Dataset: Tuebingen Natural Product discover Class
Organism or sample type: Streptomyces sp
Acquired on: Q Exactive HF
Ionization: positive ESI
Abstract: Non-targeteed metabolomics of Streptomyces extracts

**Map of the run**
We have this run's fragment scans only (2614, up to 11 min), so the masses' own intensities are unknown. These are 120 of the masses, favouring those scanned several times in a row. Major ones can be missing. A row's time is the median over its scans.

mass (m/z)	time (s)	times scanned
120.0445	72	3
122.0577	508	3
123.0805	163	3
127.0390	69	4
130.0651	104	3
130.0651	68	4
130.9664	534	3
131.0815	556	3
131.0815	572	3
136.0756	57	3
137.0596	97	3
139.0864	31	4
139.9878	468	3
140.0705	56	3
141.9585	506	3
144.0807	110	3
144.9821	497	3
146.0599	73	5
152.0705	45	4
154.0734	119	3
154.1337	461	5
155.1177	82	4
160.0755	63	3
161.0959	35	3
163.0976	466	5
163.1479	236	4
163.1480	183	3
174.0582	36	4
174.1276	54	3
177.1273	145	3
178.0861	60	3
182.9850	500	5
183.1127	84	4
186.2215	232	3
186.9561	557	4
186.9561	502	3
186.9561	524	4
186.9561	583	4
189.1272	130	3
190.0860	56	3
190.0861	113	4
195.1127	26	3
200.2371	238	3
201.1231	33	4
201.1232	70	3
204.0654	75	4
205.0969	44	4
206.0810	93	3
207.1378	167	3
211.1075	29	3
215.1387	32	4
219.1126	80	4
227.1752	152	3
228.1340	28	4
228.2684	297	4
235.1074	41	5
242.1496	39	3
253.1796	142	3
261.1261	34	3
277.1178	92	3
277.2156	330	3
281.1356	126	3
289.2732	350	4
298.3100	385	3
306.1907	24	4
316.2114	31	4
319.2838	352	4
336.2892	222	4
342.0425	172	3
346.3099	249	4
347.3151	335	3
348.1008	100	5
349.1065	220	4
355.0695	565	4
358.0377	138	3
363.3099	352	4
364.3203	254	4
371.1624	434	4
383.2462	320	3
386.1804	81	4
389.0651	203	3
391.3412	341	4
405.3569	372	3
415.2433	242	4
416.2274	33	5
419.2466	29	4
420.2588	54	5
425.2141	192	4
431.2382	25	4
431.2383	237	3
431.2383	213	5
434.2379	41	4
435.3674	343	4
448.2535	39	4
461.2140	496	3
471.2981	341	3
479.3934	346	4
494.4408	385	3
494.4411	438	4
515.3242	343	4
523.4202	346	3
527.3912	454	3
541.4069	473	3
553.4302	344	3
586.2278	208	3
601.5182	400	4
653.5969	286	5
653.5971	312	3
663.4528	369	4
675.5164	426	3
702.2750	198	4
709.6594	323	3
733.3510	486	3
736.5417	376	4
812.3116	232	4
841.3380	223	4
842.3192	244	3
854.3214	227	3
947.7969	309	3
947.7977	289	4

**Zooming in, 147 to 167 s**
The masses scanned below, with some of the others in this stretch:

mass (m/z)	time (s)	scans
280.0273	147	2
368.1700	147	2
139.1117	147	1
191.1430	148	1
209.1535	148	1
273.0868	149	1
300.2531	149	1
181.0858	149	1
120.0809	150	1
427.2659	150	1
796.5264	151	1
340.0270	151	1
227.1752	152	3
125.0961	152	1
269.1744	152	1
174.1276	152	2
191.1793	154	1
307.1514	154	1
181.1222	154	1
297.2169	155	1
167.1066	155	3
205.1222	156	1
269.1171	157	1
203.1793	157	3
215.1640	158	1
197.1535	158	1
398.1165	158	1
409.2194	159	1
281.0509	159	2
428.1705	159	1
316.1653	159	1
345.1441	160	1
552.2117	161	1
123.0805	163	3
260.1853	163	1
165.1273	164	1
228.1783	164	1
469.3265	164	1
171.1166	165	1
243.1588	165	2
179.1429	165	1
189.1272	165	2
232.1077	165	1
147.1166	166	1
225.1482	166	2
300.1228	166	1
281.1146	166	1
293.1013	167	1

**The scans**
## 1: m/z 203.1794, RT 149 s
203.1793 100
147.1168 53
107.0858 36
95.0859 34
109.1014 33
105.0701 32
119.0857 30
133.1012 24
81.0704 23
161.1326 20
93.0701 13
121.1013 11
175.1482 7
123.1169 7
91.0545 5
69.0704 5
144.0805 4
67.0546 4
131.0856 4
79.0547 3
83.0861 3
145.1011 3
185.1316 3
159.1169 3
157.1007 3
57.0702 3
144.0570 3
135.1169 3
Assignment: Ion formula C15H23+; adduct and structure open.

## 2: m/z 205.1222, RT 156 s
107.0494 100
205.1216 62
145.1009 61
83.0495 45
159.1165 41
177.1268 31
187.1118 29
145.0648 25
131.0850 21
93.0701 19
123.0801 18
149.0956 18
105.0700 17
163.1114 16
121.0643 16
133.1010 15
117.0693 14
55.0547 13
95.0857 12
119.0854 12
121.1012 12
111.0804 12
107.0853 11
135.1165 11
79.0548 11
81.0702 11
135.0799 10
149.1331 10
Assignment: Ion formula C13H17O2+; adduct and structure open.

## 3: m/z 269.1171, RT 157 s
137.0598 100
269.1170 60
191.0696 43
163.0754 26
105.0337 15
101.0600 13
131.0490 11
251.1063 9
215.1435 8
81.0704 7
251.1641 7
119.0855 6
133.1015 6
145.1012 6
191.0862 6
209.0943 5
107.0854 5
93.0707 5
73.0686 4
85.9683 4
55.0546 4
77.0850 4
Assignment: Neutral losses: C6H6 to 191.0696. Likely formula C17H16O3 ([M+H]+, ion C17H17O3+).

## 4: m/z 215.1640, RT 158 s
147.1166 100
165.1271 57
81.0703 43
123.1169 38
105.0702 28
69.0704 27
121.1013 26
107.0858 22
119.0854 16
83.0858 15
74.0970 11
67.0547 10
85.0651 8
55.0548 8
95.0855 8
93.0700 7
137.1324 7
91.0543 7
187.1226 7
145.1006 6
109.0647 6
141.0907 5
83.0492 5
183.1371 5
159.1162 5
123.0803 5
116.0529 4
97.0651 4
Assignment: Likely formula C12H22O3 ([M+H]+, ion C12H23O3+).

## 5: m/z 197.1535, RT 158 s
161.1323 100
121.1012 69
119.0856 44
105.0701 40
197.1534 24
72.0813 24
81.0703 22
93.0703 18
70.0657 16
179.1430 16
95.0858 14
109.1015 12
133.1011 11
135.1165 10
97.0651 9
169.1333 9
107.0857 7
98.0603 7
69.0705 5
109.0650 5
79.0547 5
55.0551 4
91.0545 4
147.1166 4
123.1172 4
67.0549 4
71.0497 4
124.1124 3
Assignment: Neutral losses: H2O to 179.1430, 2 H2O to 161.1323. Low-mass fragments fit 121.1012 C9H13+, 109.1015 C8H13+, 95.0858 C7H11+, 93.0703 C7H9+, 81.0703 C6H9+.

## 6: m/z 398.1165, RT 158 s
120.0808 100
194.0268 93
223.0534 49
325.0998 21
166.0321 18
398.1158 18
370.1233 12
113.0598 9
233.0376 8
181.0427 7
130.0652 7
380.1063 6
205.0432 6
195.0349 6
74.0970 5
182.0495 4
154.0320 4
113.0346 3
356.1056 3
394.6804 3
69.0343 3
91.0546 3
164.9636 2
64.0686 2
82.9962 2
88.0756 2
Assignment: Likely formula C20H19N3O4S ([M+H]+, ion C20H20N3O4S+).

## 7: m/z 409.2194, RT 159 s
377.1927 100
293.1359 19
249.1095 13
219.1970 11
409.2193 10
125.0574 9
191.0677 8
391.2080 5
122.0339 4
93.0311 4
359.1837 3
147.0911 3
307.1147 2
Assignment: Likely formula C20H34O7 ([M+Na]+, ion C20H34NaO7+).

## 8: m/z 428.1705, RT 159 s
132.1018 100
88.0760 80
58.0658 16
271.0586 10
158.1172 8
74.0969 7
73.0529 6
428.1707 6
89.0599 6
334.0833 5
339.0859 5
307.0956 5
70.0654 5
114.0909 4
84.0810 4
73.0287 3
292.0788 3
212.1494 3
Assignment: Low-mass fragments fit 132.1018 C6H14NO2+, 89.0599 C4H9O2+, 88.0760 C4H10NO+, 74.0969 C4H12N+. Tentative formulas, best first: C23H26NO7+ 0.70. The first would be C23H25NO7 as [M+H]+.

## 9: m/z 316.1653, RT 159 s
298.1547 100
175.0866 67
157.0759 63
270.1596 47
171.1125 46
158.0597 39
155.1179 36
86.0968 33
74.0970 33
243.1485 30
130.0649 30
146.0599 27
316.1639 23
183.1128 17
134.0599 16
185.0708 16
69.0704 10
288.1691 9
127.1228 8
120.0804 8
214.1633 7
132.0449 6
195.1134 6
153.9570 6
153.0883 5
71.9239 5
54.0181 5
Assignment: [M+H]+ of C17H21N3O3; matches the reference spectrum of c1cccc2c1NC1N3C(=O)C(CC(C)C)NC(=O)C3CC21O. Stereochemistry is not determined. Belongs to Indoles and derivatives.

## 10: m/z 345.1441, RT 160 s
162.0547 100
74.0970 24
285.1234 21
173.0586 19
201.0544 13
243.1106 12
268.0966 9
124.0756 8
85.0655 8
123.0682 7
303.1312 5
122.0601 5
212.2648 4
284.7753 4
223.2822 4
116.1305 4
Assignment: Ion formula probably C18H21N2O5+.

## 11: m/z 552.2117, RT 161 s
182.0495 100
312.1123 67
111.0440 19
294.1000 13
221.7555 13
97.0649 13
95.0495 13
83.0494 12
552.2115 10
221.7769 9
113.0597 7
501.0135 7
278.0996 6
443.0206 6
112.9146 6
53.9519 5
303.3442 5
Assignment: Low-mass fragments fit 113.0597 C6H9O2+, 111.0440 C6H7O2+, 97.0649 C6H9O+, 95.0495 C6H7O+, 83.0494 C5H7O+. Tentative formulas, best first: C28H36NNaO7P+ 0.32; C23H40NO10P2+ 0.20.

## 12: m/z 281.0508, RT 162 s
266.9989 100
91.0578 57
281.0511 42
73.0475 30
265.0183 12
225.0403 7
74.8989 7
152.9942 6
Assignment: Likely siloxane background ion.

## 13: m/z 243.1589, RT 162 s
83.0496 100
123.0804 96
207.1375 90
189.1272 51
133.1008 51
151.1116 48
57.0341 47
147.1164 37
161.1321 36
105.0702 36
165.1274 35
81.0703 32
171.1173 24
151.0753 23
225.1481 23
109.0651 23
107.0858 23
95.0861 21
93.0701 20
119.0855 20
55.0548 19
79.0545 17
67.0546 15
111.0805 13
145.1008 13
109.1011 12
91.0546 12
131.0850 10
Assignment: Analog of 2-[(2R,5S)-5-[(2S)-2-hydroxybutyl]oxolan-2-yl]propanoic acid (CCC(O)CC1CCC(C(C)C(=O)O)O1); mass difference +26.0157, +C2H2. So [M+H]+ of C13H22O4. The scaffold is a hypothesis.

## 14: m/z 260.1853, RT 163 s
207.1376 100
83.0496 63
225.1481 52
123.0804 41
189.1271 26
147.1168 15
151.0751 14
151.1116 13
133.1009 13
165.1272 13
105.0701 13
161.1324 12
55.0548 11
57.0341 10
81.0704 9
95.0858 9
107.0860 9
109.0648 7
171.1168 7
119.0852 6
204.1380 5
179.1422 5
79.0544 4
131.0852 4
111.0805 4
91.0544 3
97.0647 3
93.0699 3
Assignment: Comes out with scan 13, and the two masses fit one molecule, C13H22O4, as [M+H]+ there and [M+NH4]+ here. So this ion is probably C13H26NO4+.

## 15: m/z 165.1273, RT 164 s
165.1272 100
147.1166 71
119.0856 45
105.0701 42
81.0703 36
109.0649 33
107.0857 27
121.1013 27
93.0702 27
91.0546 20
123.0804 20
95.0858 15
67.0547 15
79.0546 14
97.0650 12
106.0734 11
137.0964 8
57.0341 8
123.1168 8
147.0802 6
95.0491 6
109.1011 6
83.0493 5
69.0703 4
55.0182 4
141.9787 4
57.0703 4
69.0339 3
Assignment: Ion formula C11H17O+; adduct and structure open. Class: Organooxygen compounds.

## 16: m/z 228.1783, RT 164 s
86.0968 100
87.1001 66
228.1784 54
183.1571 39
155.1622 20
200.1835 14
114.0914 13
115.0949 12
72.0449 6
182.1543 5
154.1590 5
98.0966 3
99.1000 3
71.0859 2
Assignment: Neutral losses: CO to 200.1835, CH3NO to 183.1571. Ion formula C12H23N2O2+; adduct and structure open. What was isolated is the M+1 isotope of that ion.

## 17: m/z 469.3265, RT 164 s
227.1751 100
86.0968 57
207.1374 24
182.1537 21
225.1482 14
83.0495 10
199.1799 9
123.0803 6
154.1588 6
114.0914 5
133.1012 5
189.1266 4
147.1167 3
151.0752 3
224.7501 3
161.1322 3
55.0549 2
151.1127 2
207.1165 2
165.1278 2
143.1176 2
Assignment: Low-mass fragments fit 154.1588 C10H20N+, 123.0803 C8H11O+, 114.0914 C6H12NO+, 86.0968 C5H12N+, 83.0495 C5H7O+. Often a marker: 86.0968 (leucine or isoleucine immonium); isomers are possible. Tentative formulas, best first: C25H45N2O6+ 0.53.

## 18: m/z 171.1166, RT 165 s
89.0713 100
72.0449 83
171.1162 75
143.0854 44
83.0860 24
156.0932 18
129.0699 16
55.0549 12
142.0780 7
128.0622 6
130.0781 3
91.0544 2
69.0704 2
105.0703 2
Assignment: Neutral losses: C2H4 to 143.0854, C3H6 to 129.0699. Ion formula C13H15+; adduct and structure open.

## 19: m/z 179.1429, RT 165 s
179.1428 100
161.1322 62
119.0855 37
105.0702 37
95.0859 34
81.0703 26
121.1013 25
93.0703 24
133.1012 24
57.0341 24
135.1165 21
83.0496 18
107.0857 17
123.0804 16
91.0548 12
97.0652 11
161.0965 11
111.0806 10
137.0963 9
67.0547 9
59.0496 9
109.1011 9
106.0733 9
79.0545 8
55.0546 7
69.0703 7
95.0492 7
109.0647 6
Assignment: Level 3: related to the [M+H-2H2O]+ ion of 12-Hydroxy lauric acid, O=C(O)CCCCCCCCCCCO, with -H2 (-2.0157 Da). That gives C12H19O+. Treat the relationship as a lead only.

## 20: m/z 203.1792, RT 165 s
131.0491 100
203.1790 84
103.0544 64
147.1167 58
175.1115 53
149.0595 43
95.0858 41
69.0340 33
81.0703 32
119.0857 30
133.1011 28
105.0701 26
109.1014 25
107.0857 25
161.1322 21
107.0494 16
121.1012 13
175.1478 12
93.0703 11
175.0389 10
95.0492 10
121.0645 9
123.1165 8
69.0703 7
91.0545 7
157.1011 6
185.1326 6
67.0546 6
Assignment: Neutral losses: C2H4 to 175.1478, C3H6 to 161.1322, C4H8 to 147.1167. Ion formula C15H23+; adduct and structure open.

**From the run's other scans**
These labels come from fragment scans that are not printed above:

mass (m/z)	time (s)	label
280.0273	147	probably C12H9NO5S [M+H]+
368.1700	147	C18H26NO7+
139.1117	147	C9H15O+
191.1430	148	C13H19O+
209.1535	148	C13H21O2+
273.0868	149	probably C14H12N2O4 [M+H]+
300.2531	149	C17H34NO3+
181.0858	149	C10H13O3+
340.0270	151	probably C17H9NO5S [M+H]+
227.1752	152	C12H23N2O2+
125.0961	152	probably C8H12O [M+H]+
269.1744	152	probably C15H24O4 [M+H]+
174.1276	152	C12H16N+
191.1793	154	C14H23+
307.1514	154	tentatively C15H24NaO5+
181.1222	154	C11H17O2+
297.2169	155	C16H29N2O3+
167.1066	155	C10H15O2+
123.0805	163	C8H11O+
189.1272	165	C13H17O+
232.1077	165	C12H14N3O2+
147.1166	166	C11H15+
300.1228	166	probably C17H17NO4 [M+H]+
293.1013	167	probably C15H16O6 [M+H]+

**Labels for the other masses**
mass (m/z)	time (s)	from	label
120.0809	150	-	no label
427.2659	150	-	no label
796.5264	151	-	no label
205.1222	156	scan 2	C13H17O2+
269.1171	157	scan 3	probably C17H16O3 [M+H]+
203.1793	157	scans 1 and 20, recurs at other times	C15H23+ (perhaps background, or a peak's tail)
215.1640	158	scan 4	probably C12H22O3 [M+H]+
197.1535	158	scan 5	no label
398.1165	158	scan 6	probably C20H19N3O4S [M+H]+
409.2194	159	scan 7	probably C20H34O7 [M+Na]+
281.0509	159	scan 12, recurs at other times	probably a siloxane background ion (perhaps background, or a peak's tail)
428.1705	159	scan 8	no label
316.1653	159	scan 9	putatively CC(C)CC1NC(=O)C2CC3(O)c4ccccc4NC3N2C1=O or an isomer, C17H21N3O3 [M+H]+
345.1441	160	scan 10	tentatively C18H21N2O5+
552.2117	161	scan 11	no label
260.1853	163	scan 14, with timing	probably [M+NH4]+ of the molecule that gives 243.1588 (C13H22O4)
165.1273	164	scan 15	C11H17O+
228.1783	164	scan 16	perhaps an isotope peak of C12H23N2O2+
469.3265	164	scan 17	no label
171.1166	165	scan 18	probably C13H15+
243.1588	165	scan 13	probably C13H22O4 [M+H]+
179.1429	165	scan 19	C12H19O+
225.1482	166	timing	probably [M+H-H2O]+ of the molecule that gives 243.1588 (C13H22O4)
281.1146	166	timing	probably [M+K]+ of the molecule that gives 243.1588 (C13H22O4)

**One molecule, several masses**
- At 165 s, 4 masses probably come from one molecule, C13H22O4: 243.1588 [M+H]+, 260.1853 [M+NH4]+, 281.1146 [M+K]+ and 225.1482 [M+H-H2O]+.